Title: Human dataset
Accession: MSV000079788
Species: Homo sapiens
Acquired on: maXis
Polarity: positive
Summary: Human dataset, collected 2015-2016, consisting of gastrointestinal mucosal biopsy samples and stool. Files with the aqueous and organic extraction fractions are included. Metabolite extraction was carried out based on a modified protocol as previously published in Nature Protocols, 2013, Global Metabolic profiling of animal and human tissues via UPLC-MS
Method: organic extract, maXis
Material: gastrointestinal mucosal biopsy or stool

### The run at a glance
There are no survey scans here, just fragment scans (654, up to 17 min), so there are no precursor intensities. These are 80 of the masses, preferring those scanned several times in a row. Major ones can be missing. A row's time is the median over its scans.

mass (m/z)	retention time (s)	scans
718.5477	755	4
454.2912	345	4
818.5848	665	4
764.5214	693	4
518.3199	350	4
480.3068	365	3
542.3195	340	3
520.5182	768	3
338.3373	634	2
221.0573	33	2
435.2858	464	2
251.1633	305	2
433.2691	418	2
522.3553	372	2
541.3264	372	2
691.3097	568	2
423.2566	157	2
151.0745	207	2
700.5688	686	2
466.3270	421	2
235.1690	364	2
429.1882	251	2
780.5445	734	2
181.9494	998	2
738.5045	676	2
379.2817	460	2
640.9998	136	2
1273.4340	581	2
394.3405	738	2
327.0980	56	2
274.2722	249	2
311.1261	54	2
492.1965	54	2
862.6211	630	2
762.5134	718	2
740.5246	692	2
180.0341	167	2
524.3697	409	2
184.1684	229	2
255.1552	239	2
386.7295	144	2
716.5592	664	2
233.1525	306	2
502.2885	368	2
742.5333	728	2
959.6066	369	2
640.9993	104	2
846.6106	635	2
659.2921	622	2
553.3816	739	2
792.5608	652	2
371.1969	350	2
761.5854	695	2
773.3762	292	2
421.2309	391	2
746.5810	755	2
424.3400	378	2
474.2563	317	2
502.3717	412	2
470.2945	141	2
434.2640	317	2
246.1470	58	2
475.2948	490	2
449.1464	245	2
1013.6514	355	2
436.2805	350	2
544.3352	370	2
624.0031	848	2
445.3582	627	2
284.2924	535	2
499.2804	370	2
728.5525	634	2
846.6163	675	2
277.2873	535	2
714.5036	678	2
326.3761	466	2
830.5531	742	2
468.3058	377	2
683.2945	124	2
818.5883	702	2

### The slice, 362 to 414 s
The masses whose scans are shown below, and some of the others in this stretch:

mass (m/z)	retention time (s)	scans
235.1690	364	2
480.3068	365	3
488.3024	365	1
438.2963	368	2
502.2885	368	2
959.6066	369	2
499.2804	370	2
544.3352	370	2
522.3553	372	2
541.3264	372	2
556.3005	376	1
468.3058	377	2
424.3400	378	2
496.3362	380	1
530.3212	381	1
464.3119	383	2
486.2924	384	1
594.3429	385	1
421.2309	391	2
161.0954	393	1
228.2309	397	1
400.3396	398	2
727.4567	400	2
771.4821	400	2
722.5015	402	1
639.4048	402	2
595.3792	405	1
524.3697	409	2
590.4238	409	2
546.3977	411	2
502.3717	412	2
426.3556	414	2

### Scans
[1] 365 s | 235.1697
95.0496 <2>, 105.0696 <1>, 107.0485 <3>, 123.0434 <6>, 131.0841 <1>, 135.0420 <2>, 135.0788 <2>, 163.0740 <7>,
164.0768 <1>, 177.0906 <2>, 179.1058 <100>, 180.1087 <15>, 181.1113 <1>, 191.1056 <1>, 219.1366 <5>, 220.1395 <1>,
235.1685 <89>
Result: C15H22O2, seen as [M+H]+; assigned to 3,5-Ditert-butyl-4-hydroxybenzaldehyde, CC(C)(C)c1cc(C=O)cc(C(C)(C)C)c1O.
Structure candidates for C15H22O2 [M+H]+, most likely first:
- 3,5-Ditert-butyl-4-hydroxybenzaldehyde, CC(C)(C)c1cc(C=O)cc(C(C)(C)C)c1O, p=0.90
- 3,5-Di-tert-butylsalicylaldehyde, CC(C)(C)c1cc(C=O)c(O)c(C(C)(C)C)c1, p=0.05
- not listed, p=0.05
Fragment ions:
- 123.0434 C7H7O2+
- 163.0740 C10H11O2+ (C5H12 lost)
- 179.1058 C11H15O2+ from *c1cc(C=O)cc(C(C)(C)C)c1O
- 219.1366 C14H19O2+ (CH4 lost)
- 235.1685 C15H23O2+ precursor

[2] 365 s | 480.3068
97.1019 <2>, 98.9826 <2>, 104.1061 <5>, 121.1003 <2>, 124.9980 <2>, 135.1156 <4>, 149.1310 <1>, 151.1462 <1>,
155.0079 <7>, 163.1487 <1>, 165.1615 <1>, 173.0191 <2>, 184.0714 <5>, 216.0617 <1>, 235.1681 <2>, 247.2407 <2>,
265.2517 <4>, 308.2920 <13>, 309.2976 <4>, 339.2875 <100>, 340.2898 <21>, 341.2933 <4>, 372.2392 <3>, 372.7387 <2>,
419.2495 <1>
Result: lysophosphatidylethanolamine; LPE 18:1; C23H46NO7P; [M+H]+.
Fragment ions:
- 308.2920 C20H38NO+
- 339.2875 C21H39O3+

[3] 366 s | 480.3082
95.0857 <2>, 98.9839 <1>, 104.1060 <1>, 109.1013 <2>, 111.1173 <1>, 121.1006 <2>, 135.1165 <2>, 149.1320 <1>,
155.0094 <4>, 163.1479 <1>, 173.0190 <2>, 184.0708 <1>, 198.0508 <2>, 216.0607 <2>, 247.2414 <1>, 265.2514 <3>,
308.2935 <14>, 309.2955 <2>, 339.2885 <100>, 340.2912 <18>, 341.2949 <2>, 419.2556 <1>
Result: [M+H]+ of LPE 18:1, C23H46NO7P (rule-based lipid annotation).
Fragment ions:
- 155.0094 C3H8O5P+
- 308.2935 C20H38NO+
- 339.2885 C21H39O3+

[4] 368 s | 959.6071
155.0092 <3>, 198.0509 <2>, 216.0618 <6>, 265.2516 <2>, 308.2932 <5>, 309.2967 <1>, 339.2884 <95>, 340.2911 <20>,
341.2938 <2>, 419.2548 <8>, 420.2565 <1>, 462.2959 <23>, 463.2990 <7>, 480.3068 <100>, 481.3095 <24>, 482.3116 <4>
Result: Appears at about the same time as scan 2, and the two masses fit one molecule, C23H46NO7P, as [M+H]+ there and [2M+H]+ here. The ion is then C46H93N2O14P2+.
Fragment ions:
- 216.0618 C5H15NO6P+
- 308.2932 C20H38NO+

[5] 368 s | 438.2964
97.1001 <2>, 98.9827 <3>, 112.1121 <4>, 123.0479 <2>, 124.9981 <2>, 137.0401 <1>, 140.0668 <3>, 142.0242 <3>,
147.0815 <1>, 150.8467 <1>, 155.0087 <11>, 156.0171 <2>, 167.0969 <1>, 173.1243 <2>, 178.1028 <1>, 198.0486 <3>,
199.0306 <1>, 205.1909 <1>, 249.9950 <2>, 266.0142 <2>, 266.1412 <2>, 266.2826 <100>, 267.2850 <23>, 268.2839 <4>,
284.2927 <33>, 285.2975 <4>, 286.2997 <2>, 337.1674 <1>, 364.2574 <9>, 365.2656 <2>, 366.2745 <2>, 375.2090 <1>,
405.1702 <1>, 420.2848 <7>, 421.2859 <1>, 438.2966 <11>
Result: Level 3: C21H44NO6P | [M+H]+ | LPE O-16:1 or isomer.
Fragment ions:
- 97.1001 C7H13+
- 98.9827 H4O4P+
- 155.0087 C3H8O5P+
- 266.2826 C18H36N+
- 284.2927 C18H38NO+
- 364.2574 C18H39NO4P+ (C3H6O2 lost)
- 420.2848 C21H43NO5P+ (H2O lost)
- 438.2966 C21H45NO6P+ precursor

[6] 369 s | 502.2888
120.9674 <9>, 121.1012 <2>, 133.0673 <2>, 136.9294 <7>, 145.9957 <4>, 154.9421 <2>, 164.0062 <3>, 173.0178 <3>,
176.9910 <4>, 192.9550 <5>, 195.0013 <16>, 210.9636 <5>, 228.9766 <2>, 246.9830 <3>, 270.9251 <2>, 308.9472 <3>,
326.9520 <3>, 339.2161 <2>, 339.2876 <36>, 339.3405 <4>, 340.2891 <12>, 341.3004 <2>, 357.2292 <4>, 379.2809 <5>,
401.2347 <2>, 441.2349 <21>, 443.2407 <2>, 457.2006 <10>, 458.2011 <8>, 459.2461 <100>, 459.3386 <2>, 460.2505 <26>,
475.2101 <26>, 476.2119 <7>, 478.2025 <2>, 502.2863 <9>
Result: Appears at about the same time as scan 2, and together they fit one molecule, C23H46NO7P, as [M+H]+ there and [M+Na]+ here. Level 3: C23H46NO7P | [M+Na]+ | LPE 18:1 or isomer. Class: lysophosphatidylethanolamine.
Fragment ions:
- 120.9674 C2H2O4P+
- 121.1012 C9H13+
- 145.9957 C2H6NNaO3P+
- 164.0062 C2H8NNaO4P+
- 176.9910 C3H7NaO5P+
- 195.0013 C3H9NaO6P+
- 379.2809 C21H40NaO4+
- 441.2349 C21H39NaO6P+ (C2H7NO lost)
- 459.2461 C21H41NaO7P+ (C2H5N lost)
- 502.2863 C23H46NNaO7P+ precursor

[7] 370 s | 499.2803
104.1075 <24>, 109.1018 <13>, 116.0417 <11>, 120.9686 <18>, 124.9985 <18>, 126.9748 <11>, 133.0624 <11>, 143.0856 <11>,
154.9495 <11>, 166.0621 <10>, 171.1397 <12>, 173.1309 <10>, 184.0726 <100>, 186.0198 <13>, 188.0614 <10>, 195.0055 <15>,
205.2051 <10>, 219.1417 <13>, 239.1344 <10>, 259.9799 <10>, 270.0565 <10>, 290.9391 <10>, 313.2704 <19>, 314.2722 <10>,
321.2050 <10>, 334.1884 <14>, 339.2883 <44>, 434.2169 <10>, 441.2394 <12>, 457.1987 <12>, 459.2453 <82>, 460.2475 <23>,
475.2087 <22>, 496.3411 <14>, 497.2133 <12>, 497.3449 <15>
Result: By mass alone: 143.0856 C11H11+, 104.1075 C5H14NO+. Often a marker: 104.1075 (choline); isomers are possible.

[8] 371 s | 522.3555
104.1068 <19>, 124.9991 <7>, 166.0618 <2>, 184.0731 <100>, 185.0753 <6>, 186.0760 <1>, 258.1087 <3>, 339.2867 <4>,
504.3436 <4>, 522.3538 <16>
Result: LPC 18:1, C26H52NO7P, [M+H]+; lysophosphatidylcholine by its class-specific fragments.
Fragment ions:
- 104.1068 C5H14NO+
- 124.9991 C2H6O4P+
- 184.0731 C5H15NO4P+
- 522.3538 C26H53NO7P+ precursor

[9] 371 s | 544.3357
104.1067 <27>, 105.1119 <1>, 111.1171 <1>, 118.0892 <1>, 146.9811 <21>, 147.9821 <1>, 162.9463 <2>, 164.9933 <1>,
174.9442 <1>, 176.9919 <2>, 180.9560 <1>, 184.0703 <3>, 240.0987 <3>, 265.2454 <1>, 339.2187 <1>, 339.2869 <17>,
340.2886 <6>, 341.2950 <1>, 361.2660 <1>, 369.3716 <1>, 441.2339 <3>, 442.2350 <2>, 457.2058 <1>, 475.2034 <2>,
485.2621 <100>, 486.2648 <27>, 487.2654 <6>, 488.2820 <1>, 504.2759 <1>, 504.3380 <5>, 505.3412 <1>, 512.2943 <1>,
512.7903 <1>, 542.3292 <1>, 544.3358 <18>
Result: Comes out with scan 8, and together they fit one molecule, C26H52NO7P, as [M+H]+ there and [M+Na]+ here. That would make the ion C26H52NNaO7P+.
Fragment ions:
- 104.1067 C5H14NO+
- 146.9811 C2H5NaO4P+
- 485.2621 C23H43NaO7P+ (C3H9N lost)

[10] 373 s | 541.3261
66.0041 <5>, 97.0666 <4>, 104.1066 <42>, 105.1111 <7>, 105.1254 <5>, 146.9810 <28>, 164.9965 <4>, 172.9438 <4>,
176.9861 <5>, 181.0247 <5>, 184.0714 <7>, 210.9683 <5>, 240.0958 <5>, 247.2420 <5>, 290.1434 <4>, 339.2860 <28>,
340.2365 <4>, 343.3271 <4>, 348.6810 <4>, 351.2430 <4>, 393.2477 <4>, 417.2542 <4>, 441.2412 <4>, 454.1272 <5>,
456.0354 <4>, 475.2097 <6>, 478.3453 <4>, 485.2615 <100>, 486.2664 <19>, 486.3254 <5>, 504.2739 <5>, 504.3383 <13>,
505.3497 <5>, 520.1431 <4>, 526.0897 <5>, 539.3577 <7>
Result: Losses from the precursor: C4H8 to 485.2615. By mass alone: 104.1066 C5H14NO+. Often a marker: 104.1066 (choline); isomers are possible.

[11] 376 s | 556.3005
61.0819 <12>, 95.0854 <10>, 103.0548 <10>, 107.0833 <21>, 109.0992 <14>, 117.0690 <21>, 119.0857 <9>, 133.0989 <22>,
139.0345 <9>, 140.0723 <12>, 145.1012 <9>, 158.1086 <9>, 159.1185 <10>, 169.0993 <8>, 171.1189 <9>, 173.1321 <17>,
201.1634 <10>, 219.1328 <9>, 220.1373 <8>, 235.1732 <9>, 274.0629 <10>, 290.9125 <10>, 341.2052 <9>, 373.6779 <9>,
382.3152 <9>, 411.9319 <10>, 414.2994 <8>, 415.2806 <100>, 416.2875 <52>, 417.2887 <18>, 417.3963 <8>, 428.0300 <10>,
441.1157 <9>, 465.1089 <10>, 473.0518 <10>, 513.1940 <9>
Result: Ion formula probably C28H47NO8P+.

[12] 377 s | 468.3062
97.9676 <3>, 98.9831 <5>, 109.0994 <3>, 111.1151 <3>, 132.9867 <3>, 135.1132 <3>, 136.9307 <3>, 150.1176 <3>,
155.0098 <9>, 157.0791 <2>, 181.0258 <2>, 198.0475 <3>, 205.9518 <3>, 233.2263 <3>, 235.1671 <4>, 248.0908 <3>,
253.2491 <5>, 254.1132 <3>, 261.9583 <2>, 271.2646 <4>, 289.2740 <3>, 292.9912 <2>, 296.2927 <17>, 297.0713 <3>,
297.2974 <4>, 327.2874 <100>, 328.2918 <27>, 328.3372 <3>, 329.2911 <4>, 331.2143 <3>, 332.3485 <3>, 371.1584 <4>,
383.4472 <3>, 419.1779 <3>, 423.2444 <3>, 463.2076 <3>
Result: lysophosphatidylethanolamine; LPE 17:0; C22H46NO7P; [M+H]+.
Fragment ions:
- 98.9831 H4O4P+
- 155.0098 C3H8O5P+
- 296.2927 C19H38NO+
- 327.2874 C20H39O3+

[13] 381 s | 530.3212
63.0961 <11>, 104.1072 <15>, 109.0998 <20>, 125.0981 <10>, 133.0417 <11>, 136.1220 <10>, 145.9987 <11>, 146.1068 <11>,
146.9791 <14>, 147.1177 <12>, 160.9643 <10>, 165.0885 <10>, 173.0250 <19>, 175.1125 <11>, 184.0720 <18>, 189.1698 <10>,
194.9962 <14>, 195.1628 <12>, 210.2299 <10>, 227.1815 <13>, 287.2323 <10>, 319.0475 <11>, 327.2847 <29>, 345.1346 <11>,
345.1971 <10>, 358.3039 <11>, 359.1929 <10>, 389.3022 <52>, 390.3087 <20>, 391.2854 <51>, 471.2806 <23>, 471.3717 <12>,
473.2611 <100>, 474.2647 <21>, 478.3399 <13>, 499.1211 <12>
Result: Ion formula C27H49NO7P+; adduct and structure open. A better scan would help confirm this.

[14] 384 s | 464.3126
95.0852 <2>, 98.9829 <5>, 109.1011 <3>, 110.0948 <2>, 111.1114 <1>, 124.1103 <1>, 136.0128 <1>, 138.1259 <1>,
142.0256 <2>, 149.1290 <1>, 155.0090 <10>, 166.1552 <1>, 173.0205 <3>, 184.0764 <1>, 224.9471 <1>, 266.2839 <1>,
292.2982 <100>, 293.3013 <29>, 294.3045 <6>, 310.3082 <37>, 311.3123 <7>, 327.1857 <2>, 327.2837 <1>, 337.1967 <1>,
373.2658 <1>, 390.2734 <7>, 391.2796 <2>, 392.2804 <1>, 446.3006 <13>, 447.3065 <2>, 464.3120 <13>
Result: Lipid LPE O-18:2 (C23H46NO6P, [M+H]+), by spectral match. Compound class: ether lysophosphatidylethanolamine.
Fragment ions:
- 155.0090 C3H8O5P+
- 173.0205 C3H10O6P+
- 292.2982 C20H38N+
- 310.3082 C20H40NO+
- 390.2734 C20H41NO4P+ (C3H6O2 lost)
- 446.3006 C23H45NO5P+ (H2O lost)
- 464.3120 C23H47NO6P+ precursor

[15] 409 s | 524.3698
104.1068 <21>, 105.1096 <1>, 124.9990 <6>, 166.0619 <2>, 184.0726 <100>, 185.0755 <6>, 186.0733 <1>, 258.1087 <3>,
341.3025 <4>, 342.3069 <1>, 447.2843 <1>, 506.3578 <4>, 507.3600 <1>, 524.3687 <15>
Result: LPC 18:0, C26H54NO7P, [M+H]+; lysophosphatidylcholine by its class-specific fragments.
Fragment ions:
- 104.1068 C5H14NO+
- 124.9990 C2H6O4P+
- 184.0726 C5H15NO4P+
- 341.3025 C21H41O3+
- 524.3687 C26H55NO7P+ precursor

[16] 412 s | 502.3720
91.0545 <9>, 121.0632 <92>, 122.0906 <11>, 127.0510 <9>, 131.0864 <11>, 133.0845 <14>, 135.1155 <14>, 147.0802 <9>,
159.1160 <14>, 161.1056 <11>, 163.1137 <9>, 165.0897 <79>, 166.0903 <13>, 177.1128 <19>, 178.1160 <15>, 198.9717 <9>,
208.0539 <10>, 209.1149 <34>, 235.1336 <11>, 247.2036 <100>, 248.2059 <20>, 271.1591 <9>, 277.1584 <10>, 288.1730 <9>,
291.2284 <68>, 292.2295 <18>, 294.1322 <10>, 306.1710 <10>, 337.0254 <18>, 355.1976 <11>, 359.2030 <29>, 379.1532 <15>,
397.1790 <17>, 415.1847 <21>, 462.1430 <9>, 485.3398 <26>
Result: Ion formula C27H52NO7+; adduct and structure open. Class: Phenol ethers.
Structure candidates for C27H48O7 [M+NH4]+, most likely first:
- CCCCCCCCCc1ccc(OCCOCCOCCOCCOCCOCCO)cc1, p=0.40
- CCCCCCCCCc1ccccc1OCCOCCOCCOCCOCCOCCO, p=0.23
- not listed, p=0.37
Fragment ions:
- 91.0545 C7H7+
- 121.0632 C8H9O+
- 135.1155 C10H15+
- 147.0802 C10H11O+
- 159.1160 C12H15+
- 165.0897 C10H13O2+
- 209.1149 C12H17O3+
- 235.1336 C17H17N+•
- 247.2036 C17H27O+
- 359.2030 C18H31O7+

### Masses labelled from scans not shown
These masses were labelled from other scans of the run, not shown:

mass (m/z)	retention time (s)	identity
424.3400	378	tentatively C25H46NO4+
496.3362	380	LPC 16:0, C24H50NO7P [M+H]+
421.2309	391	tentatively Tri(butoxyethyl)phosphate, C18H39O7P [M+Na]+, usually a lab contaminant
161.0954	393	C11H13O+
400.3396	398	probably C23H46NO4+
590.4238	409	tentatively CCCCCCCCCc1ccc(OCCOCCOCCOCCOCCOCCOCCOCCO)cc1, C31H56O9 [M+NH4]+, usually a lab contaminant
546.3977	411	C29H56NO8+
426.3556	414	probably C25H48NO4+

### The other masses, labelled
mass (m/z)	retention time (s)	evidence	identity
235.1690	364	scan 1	3,5-Ditert-butyl-4-hydroxybenzaldehyde, C15H22O2 [M+H]+, usually a lab contaminant
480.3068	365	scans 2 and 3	LPE 18:1, C23H46NO7P [M+H]+
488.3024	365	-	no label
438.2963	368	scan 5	tentatively LPE O-16:1 or an isomer, C21H44NO6P [M+H]+
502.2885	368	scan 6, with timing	probably [M+Na]+ of the molecule that gives 480.3068 (LPE 18:1)
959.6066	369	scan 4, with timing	probably [2M+H]+ of the molecule that gives 480.3068 (LPE 18:1)
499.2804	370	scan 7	no label
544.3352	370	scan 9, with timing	probably [M+Na]+ of the molecule that gives 522.3553 (LPC 18:1)
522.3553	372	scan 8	LPC 18:1, C26H52NO7P [M+H]+
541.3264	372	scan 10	no label
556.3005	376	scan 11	tentatively C28H47NO8P+
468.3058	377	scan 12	LPE 17:0, C22H46NO7P [M+H]+
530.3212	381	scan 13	probably C27H49NO7P+
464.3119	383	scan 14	putatively LPE O-18:2, C23H46NO6P [M+H]+
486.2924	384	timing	probably [M+Na]+ of the molecule that gives 464.3119 (putatively LPE O-18:2)
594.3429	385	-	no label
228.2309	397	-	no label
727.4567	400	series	likely a PEG-type polymer or detergent, in a series with steps of C2H4O
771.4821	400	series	likely a PEG-type polymer or detergent, in a series with steps of C2H4O
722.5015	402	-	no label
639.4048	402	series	likely a PEG-type polymer or detergent, in a series with steps of C2H4O
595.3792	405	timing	probably [M+Na]+ of the molecule that gives 590.4238 (tentatively CCCCCCCCCc1ccc(OCCOCCOCCOCCOCCOCCOCCOCCO)cc1), usually a lab contaminant
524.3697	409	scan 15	LPC 18:0, C26H54NO7P [M+H]+
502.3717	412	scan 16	C27H52NO7+

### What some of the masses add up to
- At 365 s, 3 masses probably come from one molecule, LPE 18:1 (C23H46NO7P): 480.3068 [M+H]+, 502.2885 [M+Na]+ and 959.6066 [2M+H]+.
- At 372 s, 2 masses probably come from one molecule, LPC 18:1 (C26H52NO7P): 522.3553 [M+H]+ and 544.3352 [M+Na]+.
- At 383 s, 2 masses probably come from one molecule, putatively LPE O-18:2 (C23H46NO6P): 464.3119 [M+H]+ and 486.2924 [M+Na]+.
- At 409 s, 2 masses probably come from one molecule, tentatively CCCCCCCCCc1ccc(OCCOCCOCCOCCOCCOCCOCCOCCO)cc1 (C31H56O9), usually a lab contaminant: 590.4238 [M+NH4]+ and 595.3792 [M+Na]+.